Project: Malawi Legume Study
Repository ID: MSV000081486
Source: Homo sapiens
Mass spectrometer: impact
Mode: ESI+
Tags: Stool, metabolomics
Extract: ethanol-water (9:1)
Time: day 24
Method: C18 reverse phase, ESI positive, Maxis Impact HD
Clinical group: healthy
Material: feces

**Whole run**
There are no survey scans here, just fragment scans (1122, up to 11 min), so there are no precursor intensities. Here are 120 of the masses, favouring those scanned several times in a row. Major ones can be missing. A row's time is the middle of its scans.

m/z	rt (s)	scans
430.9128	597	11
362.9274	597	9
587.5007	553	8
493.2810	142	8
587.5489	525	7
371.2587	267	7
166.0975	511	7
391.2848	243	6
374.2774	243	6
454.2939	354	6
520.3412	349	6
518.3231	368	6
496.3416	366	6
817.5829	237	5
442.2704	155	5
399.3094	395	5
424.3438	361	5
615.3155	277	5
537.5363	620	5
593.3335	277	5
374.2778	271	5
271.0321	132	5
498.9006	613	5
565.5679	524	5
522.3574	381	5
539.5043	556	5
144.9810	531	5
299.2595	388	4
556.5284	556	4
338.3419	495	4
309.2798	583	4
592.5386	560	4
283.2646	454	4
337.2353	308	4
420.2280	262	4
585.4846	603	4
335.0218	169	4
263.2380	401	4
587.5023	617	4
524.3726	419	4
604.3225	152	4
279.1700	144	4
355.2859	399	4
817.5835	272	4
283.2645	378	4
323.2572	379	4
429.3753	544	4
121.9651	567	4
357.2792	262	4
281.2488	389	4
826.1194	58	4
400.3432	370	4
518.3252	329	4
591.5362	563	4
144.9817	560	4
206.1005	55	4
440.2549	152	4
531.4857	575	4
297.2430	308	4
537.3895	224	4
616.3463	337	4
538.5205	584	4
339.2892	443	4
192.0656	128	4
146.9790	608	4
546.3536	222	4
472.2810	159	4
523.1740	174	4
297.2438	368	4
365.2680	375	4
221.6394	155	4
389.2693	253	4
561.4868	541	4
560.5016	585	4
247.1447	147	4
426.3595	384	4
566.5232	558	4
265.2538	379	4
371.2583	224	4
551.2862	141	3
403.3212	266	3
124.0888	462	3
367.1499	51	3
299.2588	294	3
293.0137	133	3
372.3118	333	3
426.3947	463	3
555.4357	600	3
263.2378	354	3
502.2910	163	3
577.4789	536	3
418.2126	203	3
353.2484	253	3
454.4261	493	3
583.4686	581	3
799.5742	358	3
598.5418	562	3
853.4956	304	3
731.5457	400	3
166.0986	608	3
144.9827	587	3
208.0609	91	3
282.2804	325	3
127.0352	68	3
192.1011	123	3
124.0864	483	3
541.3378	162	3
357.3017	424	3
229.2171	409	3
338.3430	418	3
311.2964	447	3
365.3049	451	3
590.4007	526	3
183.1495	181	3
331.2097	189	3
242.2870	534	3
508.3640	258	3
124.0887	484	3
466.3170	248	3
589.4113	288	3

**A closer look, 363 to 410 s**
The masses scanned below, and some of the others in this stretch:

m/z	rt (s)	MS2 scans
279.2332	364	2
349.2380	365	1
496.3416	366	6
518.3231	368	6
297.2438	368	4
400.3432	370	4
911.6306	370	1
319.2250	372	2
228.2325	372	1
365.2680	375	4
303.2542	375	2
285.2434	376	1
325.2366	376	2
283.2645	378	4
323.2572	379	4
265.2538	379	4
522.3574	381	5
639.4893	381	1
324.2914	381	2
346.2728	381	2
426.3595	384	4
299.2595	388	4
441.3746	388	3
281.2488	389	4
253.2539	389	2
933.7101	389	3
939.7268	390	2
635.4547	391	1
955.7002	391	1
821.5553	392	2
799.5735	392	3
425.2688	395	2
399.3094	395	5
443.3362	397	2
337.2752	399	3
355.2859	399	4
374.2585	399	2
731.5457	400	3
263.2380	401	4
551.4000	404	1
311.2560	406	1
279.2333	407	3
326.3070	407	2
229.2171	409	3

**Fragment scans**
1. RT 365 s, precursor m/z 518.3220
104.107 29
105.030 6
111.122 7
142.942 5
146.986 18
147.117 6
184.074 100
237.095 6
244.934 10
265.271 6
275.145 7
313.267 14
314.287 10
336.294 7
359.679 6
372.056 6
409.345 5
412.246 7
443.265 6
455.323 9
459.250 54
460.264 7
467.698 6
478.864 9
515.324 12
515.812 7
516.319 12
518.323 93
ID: Ion formula probably C24H50NNaO7P+. Likely class: Glycerophospholipids.
Peak formulas, by exact mass: 104.107 = C5H14NO+; 147.117 = C11H15+; 314.287 = C22H36N+; 409.345 = C22H50O4P+ (C2NNaO3 lost); 412.246 = C18H39NO7P+ (C6H11Na lost); 459.250 = C21H41NaO7P+ (C3H9N lost)

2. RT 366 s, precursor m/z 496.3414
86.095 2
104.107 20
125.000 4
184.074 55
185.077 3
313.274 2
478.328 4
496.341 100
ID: Lipid: LPC 16:0 (C24H50NO7P, [M+H]+).
Peak formulas, by exact mass: 86.095 = C5H12N+; 104.107 = C5H14NO+; 125.000 = C2H6O4P+; 184.074 = C5H15NO4P+; 313.274 = C19H37O3+ (C5H14NO4P lost); 478.328 = C24H49NO6P+ (H2O lost); 496.341 = C24H51NO7P+ (precursor)

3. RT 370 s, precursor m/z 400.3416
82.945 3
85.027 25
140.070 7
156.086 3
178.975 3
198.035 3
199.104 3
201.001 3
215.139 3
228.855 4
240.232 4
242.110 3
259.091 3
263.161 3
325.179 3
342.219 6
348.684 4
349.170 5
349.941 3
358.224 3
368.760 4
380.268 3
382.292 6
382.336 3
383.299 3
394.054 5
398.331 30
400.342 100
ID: Ion formula probably C23H46NO4+.

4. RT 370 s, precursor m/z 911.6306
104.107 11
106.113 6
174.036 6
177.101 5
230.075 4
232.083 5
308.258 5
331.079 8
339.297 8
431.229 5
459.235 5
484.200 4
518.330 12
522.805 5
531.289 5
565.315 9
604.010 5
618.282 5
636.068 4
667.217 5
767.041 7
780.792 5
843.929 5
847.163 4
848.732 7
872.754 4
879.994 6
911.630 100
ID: Ion formula probably C45H92NaO16+. This ion alone may not settle the call.

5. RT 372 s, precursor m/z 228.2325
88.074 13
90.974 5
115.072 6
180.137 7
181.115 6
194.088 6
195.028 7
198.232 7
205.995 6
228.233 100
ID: Ion formula probably C14H30NO+.

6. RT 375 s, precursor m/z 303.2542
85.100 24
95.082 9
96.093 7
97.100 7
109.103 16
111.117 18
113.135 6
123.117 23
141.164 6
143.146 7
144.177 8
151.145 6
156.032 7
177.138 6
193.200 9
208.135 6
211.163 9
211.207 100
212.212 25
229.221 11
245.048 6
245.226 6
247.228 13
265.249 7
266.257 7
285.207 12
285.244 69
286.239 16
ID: Tentatively the lipid MG 14:0 (C17H34O4, [M+H]+).
Peak formulas, by exact mass: 97.100 = C7H13+; 111.117 = C8H15+ (C9H20O4 lost); 123.117 = C9H15+; 141.164 = C10H21+ (C7H14O4 lost); 211.207 = C14H27O+ (C3H8O3 lost); 247.228 = C14H31O3+ (C3H4O lost); 285.244 = C17H33O3+ (H2O lost)

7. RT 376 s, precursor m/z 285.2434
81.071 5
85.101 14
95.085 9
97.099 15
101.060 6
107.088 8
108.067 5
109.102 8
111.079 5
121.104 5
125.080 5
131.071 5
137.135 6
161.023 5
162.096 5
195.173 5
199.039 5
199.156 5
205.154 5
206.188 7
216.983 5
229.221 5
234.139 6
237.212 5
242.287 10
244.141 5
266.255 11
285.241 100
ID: Ion formula probably C17H33O3+.

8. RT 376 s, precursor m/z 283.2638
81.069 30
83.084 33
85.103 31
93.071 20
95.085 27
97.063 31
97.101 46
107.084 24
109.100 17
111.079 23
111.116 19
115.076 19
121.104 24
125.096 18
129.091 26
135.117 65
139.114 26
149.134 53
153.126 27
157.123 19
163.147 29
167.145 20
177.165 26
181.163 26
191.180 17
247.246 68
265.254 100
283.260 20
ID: The ion is C18H35O2+. A better scan would help confirm this.
Peak formulas, by exact mass: 81.069 = C6H9+; 83.084 = C6H11+; 93.071 = C7H9+; 95.085 = C7H11+ (C11H24O2 lost); 97.101 = C7H13+ (C11H22O2 lost); 107.084 = C8H11+; 109.100 = C8H13+ (C10H22O2 lost); 111.079 = C7H11O+ (C11H24O lost); 111.116 = C8H15+ (C10H20O2 lost); 115.076 = C6H11O2+ (C12H24 lost); 125.096 = C8H13O+ (C10H22O lost); 129.091 = C7H13O2+ (C11H22 lost); 135.117 = C10H15+; 157.123 = C9H17O2+ (C9H18 lost); 265.254 = C18H33O+ (H2O lost)

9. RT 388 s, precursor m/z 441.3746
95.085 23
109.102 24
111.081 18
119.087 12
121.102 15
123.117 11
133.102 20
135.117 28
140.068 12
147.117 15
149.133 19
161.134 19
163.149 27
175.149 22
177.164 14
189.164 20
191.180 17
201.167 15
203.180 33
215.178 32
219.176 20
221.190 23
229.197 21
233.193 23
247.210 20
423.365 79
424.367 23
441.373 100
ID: The ion is C30H49O2+. Likely class: Prenol lipids.
Peak formulas, by exact mass: 95.085 = C7H11+; 109.102 = C8H13+; 111.081 = C7H11O+; 119.087 = C9H11+; 121.102 = C9H13+; 123.117 = C9H15+; 133.102 = C10H13+; 135.117 = C10H15+; 147.117 = C11H15+; 149.133 = C11H17+; 161.134 = C12H17+; 163.149 = C12H19+; 175.149 = C13H19+; 177.164 = C13H21+; 189.164 = C14H21+; 191.180 = C14H23+; 203.180 = C15H23+; 215.178 = C16H23+; 219.176 = C15H23O+; 221.190 = C15H25O+; 229.197 = C17H25+; 423.365 = C30H47O+ (H2O lost); 441.373 = C30H49O2+ (precursor)

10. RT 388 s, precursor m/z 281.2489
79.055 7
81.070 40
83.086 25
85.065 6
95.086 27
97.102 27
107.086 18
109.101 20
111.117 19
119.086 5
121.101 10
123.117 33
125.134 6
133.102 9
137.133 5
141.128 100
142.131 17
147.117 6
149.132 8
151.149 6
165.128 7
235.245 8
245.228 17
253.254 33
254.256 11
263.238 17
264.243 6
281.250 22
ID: The ion is C18H33O2+.
Peak formulas, by exact mass: 79.055 = C6H7+; 81.070 = C6H9+; 83.086 = C6H11+ (C12H22O2 lost); 85.065 = C5H9O+ (C13H24O lost); 95.086 = C7H11+ (C11H22O2 lost); 97.102 = C7H13+ (C11H20O2 lost); 107.086 = C8H11+ (C10H22O2 lost); 109.101 = C8H13+ (C10H20O2 lost); 111.117 = C8H15+ (C10H18O2 lost); 119.086 = C9H11+; 121.101 = C9H13+ (C9H20O2 lost); 123.117 = C9H15+ (C9H18O2 lost); 125.134 = C9H17+ (C9H16O2 lost); 133.102 = C10H13+; 137.133 = C10H17+ (C8H16O2 lost); 141.128 = C9H17O+ (C9H16O lost); 147.117 = C11H15+; 149.132 = C11H17+ (C7H16O2 lost); 151.149 = C11H19+ (C7H14O2 lost); 165.128 = C11H17O+ (C7H16O lost); 245.228 = C18H29+ (2 H2O lost); 253.254 = C17H33O+ (CO lost); 263.238 = C18H31O+ (H2O lost); 281.250 = C18H33O2+ (precursor)

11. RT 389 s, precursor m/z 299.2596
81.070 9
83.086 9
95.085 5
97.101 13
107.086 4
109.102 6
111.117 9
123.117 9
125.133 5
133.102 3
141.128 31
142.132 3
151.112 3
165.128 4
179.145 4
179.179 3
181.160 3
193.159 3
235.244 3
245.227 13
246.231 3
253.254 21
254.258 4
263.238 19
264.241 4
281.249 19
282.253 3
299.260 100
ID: The ion is C18H35O3+. Likely class: Fatty Acyls.
Peak formulas, by exact mass: 81.070 = C6H9+; 83.086 = C6H11+; 95.085 = C7H11+; 97.101 = C7H13+; 107.086 = C8H11+; 109.102 = C8H13+ (C10H22O3 lost); 111.117 = C8H15+ (C10H20O3 lost); 123.117 = C9H15+ (C9H20O3 lost); 125.133 = C9H17+ (C9H18O3 lost); 133.102 = C10H13+; 141.128 = C9H17O+ (C9H18O2 lost); 151.112 = C10H15O+; 179.179 = C13H23+ (C5H12O3 lost); 181.160 = C12H21O+ (C6H14O2 lost); 235.244 = C17H31+ (CH2O2 + H2O lost); 245.227 = C18H29+ (3 H2O lost); 253.254 = C17H33O+ (CH2O2 lost); 263.238 = C18H31O+ (2 H2O lost); 281.249 = C18H33O2+ (H2O lost); 299.260 = C18H35O3+ (precursor)

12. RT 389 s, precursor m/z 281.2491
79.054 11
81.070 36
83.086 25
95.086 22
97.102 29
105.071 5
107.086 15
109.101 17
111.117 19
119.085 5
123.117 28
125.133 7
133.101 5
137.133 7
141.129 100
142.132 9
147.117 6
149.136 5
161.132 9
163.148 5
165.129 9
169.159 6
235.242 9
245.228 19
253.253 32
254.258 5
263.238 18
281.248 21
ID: The ion is C18H33O2+.
Peak formulas, by exact mass: 79.054 = C6H7+; 81.070 = C6H9+; 83.086 = C6H11+ (C12H22O2 lost); 95.086 = C7H11+ (C11H22O2 lost); 97.102 = C7H13+ (C11H20O2 lost); 105.071 = C8H9+; 107.086 = C8H11+ (C10H22O2 lost); 109.101 = C8H13+ (C10H20O2 lost); 111.117 = C8H15+ (C10H18O2 lost); 119.085 = C9H11+; 123.117 = C9H15+ (C9H18O2 lost); 125.133 = C9H17+ (C9H16O2 lost); 133.101 = C10H13+; 137.133 = C10H17+ (C8H16O2 lost); 141.129 = C9H17O+ (C9H16O lost); 147.117 = C11H15+; 163.148 = C12H19+ (C6H14O2 lost); 165.129 = C11H17O+ (C7H16O lost); 169.159 = C11H21O+ (C7H12O lost); 235.242 = C17H31+ (CH2O2 lost); 245.228 = C18H29+ (2 H2O lost); 253.253 = C17H33O+ (CO lost); 263.238 = C18H31O+ (H2O lost); 281.248 = C18H33O2+ (precursor)

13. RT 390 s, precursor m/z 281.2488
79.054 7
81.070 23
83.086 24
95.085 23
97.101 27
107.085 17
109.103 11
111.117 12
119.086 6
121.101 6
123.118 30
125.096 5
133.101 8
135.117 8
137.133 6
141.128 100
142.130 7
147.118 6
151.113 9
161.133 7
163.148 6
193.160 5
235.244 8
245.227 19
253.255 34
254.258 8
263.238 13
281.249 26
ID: The ion is C18H33O2+.
Peak formulas, by exact mass: 79.054 = C6H7+; 81.070 = C6H9+; 83.086 = C6H11+ (C12H22O2 lost); 95.085 = C7H11+ (C11H22O2 lost); 97.101 = C7H13+ (C11H20O2 lost); 107.085 = C8H11+ (C10H22O2 lost); 109.103 = C8H13+ (C10H20O2 lost); 111.117 = C8H15+ (C10H18O2 lost); 119.086 = C9H11+; 121.101 = C9H13+ (C9H20O2 lost); 123.118 = C9H15+ (C9H18O2 lost); 125.096 = C8H13O+ (C10H20O lost); 133.101 = C10H13+; 135.117 = C10H15+ (C8H18O2 lost); 137.133 = C10H17+ (C8H16O2 lost); 141.128 = C9H17O+ (C9H16O lost); 147.118 = C11H15+; 151.113 = C10H15O+ (C8H18O lost); 163.148 = C12H19+ (C6H14O2 lost); 193.160 = C13H21O+ (C5H12O lost); 235.244 = C17H31+ (CH2O2 lost); 245.227 = C18H29+ (2 H2O lost); 263.238 = C18H31O+ (H2O lost); 281.249 = C18H33O2+ (precursor)

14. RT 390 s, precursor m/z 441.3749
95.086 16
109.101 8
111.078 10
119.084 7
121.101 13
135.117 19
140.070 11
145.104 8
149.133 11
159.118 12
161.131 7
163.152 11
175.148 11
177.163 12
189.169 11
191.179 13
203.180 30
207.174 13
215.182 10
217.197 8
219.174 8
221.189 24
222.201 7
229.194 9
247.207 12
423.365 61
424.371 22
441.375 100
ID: The ion is C30H49O2+. Likely class: Prenol lipids.
Peak formulas, by exact mass: 95.086 = C7H11+; 109.101 = C8H13+; 121.101 = C9H13+; 135.117 = C10H15+; 149.133 = C11H17+; 175.148 = C13H19+; 177.163 = C13H21+; 191.179 = C14H23+; 203.180 = C15H23+; 207.174 = C14H23O+; 217.197 = C16H25+; 219.174 = C15H23O+; 221.189 = C15H25O+; 229.194 = C17H25+; 247.207 = C17H27O+ (C13H22O lost); 423.365 = C30H47O+ (H2O lost); 441.375 = C30H49O2+ (precursor)

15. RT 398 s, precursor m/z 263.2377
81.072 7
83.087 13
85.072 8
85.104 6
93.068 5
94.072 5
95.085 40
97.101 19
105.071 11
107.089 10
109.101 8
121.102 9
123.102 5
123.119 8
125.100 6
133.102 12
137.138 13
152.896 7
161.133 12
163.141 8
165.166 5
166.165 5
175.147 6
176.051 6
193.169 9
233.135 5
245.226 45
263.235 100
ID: The ion is C18H31O+. Possibly formed in the source.
Peak formulas, by exact mass: 95.085 = C7H11+ (C11H20O lost); 97.101 = C7H13+ (C11H18O lost); 105.071 = C8H9+ (C10H22O lost); 109.101 = C8H13+ (C10H18O lost); 121.102 = C9H13+ (C9H18O lost); 133.102 = C10H13+ (C8H18O lost); 161.133 = C12H17+ (C6H14O lost); 245.226 = C18H29+ (H2O lost); 263.235 = C18H31O+ (precursor)

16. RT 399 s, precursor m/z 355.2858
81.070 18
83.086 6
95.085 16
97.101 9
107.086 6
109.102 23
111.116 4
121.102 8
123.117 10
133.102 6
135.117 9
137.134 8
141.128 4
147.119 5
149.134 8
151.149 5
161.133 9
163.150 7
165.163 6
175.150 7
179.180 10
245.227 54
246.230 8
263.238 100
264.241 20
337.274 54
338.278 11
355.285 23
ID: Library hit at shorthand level: MG 18:2 | C21H38O4 | [M+H]+. Class: monoacylglycerol.
Peak formulas, by exact mass: 81.070 = C6H9+; 83.086 = C6H11+; 95.085 = C7H11+; 97.101 = C7H13+; 107.086 = C8H11+; 109.102 = C8H13+; 111.116 = C8H15+; 121.102 = C9H13+; 123.117 = C9H15+; 133.102 = C10H13+; 135.117 = C10H15+; 137.134 = C10H17+; 141.128 = C9H17O+; 149.134 = C11H17+; 151.149 = C11H19+; 161.133 = C12H17+; 165.163 = C12H21+ (C9H18O4 lost); 175.150 = C13H19+; 179.180 = C13H23+ (C8H16O4 lost); 245.227 = C18H29+; 263.238 = C18H31O+ (C3H8O3 lost); 337.274 = C21H37O3+ (H2O lost); 355.285 = C21H39O4+ (precursor)

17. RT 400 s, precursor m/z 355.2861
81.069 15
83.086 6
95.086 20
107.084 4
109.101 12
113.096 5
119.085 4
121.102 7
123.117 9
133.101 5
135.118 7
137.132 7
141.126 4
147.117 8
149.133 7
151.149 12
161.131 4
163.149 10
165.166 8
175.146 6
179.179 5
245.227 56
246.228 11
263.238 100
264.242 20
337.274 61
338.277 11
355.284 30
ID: MG 18:2, C21H38O4, [M+H]+ (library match). Class: monoacylglycerol.
Peak formulas, by exact mass: 81.069 = C6H9+; 83.086 = C6H11+; 95.086 = C7H11+; 109.101 = C8H13+; 113.096 = C7H13O+; 119.085 = C9H11+; 121.102 = C9H13+; 123.117 = C9H15+; 133.101 = C10H13+; 135.118 = C10H15+; 137.132 = C10H17+; 147.117 = C11H15+; 149.133 = C11H17+; 151.149 = C11H19+; 161.131 = C12H17+; 163.149 = C12H19+ (C9H20O4 lost); 179.179 = C13H23+ (C8H16O4 lost); 245.227 = C18H29+; 263.238 = C18H31O+ (C3H8O3 lost); 337.274 = C21H37O3+ (H2O lost); 355.284 = C21H39O4+ (precursor)

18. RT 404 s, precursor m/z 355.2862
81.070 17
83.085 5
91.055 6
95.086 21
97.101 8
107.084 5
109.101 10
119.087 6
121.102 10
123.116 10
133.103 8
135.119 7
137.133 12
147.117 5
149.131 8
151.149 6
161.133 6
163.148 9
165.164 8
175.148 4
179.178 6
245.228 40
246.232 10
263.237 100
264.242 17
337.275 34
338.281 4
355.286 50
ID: C21H38O4, seen as [M+H]+: MG 18:2. Double-bond position and branching are not determined. Class: monoacylglycerol.
Peak formulas, by exact mass: 81.070 = C6H9+; 83.085 = C6H11+; 91.055 = C7H7+; 95.086 = C7H11+; 97.101 = C7H13+; 109.101 = C8H13+; 119.087 = C9H11+; 121.102 = C9H13+; 123.116 = C9H15+; 137.133 = C10H17+; 147.117 = C11H15+; 149.131 = C11H17+; 151.149 = C11H19+; 161.133 = C12H17+; 163.148 = C12H19+ (C9H20O4 lost); 165.164 = C12H21+ (C9H18O4 lost); 175.148 = C13H19+; 179.178 = C13H23+ (C8H16O4 lost); 245.228 = C18H29+; 263.237 = C18H31O+ (C3H8O3 lost); 337.275 = C21H37O3+ (H2O lost); 355.286 = C21H39O4+ (precursor)

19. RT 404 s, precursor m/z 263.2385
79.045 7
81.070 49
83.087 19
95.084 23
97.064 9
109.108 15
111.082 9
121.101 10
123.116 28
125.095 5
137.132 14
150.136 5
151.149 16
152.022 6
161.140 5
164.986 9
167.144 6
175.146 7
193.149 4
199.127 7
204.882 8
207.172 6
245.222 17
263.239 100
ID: The ion is C18H31O+. Possibly formed in the source.
Peak formulas, by exact mass: 81.070 = C6H9+ (C12H22O lost); 83.087 = C6H11+ (C12H20O lost); 97.064 = C6H9O+ (C12H22 lost); 121.101 = C9H13+ (C9H18O lost); 123.116 = C9H15+ (C9H16O lost); 137.132 = C10H17+ (C8H14O lost); 151.149 = C11H19+ (C7H12O lost); 167.144 = C11H19O+ (C7H12 lost); 263.239 = C18H31O+ (precursor)

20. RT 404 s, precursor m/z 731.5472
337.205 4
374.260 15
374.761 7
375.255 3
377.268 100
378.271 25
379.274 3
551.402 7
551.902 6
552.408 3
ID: Appears at about the same time as scan 16, and together they fit one molecule, C21H38O4, as [M+H]+ there and [2M+Na]+ here. So this ion is probably C42H76NaO8+.

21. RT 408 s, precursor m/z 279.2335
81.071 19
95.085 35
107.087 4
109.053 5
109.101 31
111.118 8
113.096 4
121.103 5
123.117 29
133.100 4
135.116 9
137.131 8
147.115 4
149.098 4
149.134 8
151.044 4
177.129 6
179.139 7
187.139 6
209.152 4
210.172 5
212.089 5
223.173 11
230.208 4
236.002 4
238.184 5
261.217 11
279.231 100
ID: The ion is C18H31O2+.
Peak formulas, by exact mass: 81.071 = C6H9+ (C12H22O2 lost); 95.085 = C7H11+ (C11H20O2 lost); 107.087 = C8H11+ (C10H20O2 lost); 109.101 = C8H13+ (C10H18O2 lost); 111.118 = C8H15+ (C10H16O2 lost); 113.096 = C7H13O+ (C11H18O lost); 123.117 = C9H15+ (C9H16O2 lost); 133.100 = C10H13+ (C8H18O2 lost); 135.116 = C10H15+ (C8H16O2 lost); 149.134 = C11H17+ (C7H14O2 lost); 177.129 = C12H17O+ (C6H14O lost); 209.152 = C13H21O2+ (C5H10 lost); 279.231 = C18H31O2+ (precursor)

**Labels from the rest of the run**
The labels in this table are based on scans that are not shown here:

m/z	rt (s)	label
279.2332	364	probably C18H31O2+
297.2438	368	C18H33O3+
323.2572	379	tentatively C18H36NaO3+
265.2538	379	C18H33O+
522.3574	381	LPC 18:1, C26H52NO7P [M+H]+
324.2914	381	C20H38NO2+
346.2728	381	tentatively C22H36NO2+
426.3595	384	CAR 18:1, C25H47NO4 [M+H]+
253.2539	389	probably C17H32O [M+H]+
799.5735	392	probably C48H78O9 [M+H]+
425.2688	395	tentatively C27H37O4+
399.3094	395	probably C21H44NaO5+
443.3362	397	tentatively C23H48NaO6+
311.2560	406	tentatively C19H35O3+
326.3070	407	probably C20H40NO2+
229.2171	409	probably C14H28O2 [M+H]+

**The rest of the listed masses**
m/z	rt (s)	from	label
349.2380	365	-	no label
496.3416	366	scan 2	LPC 16:0, C24H50NO7P [M+H]+
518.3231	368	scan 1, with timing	probably [M+Na]+ of the molecule that gives 496.3416 (LPC 16:0)
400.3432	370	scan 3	tentatively C23H46NO4+
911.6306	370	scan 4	tentatively C45H92NaO16+
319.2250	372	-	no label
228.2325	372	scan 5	tentatively C14H30NO+
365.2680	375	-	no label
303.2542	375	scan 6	tentatively MG 14:0, C17H34O4 [M+H]+
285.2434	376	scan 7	tentatively C17H33O3+
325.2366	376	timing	probably [M+Na]+ of the molecule that gives 303.2542 (tentatively MG 14:0)
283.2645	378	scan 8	probably C18H35O2+
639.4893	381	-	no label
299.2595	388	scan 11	C18H35O3+
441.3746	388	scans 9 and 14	C30H49O2+
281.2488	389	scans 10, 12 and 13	C18H33O2+
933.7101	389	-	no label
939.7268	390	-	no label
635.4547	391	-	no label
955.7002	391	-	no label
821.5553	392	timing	probably [M+Na]+ of the molecule that gives 799.5735 (C48H78O9)
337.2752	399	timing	probably [M+H-H2O]+ of the molecule that gives 355.2859 (putatively MG 18:2)
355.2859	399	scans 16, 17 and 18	putatively MG 18:2, C21H38O4 [M+H]+
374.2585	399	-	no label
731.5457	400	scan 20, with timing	probably [2M+Na]+ of the molecule that gives 355.2859 (putatively MG 18:2)
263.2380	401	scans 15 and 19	C18H31O+
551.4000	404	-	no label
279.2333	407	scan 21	C18H31O2+

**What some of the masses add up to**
- At 366 s, 2 masses probably come from one molecule, LPC 16:0 (C24H50NO7P): 496.3416 [M+H]+ and 518.3231 [M+Na]+.
- At 375 s, 2 masses probably come from one molecule, tentatively MG 14:0 (C17H34O4): 303.2542 [M+H]+ and 325.2366 [M+Na]+.
- At 392 s, 2 masses probably come from one molecule, C48H78O9: 799.5735 [M+H]+ and 821.5553 [M+Na]+.
- At 399 s, 3 masses probably come from one molecule, putatively MG 18:2 (C21H38O4): 355.2859 [M+H]+, 337.2752 [M+H-H2O]+ and 731.5457 [2M+Na]+.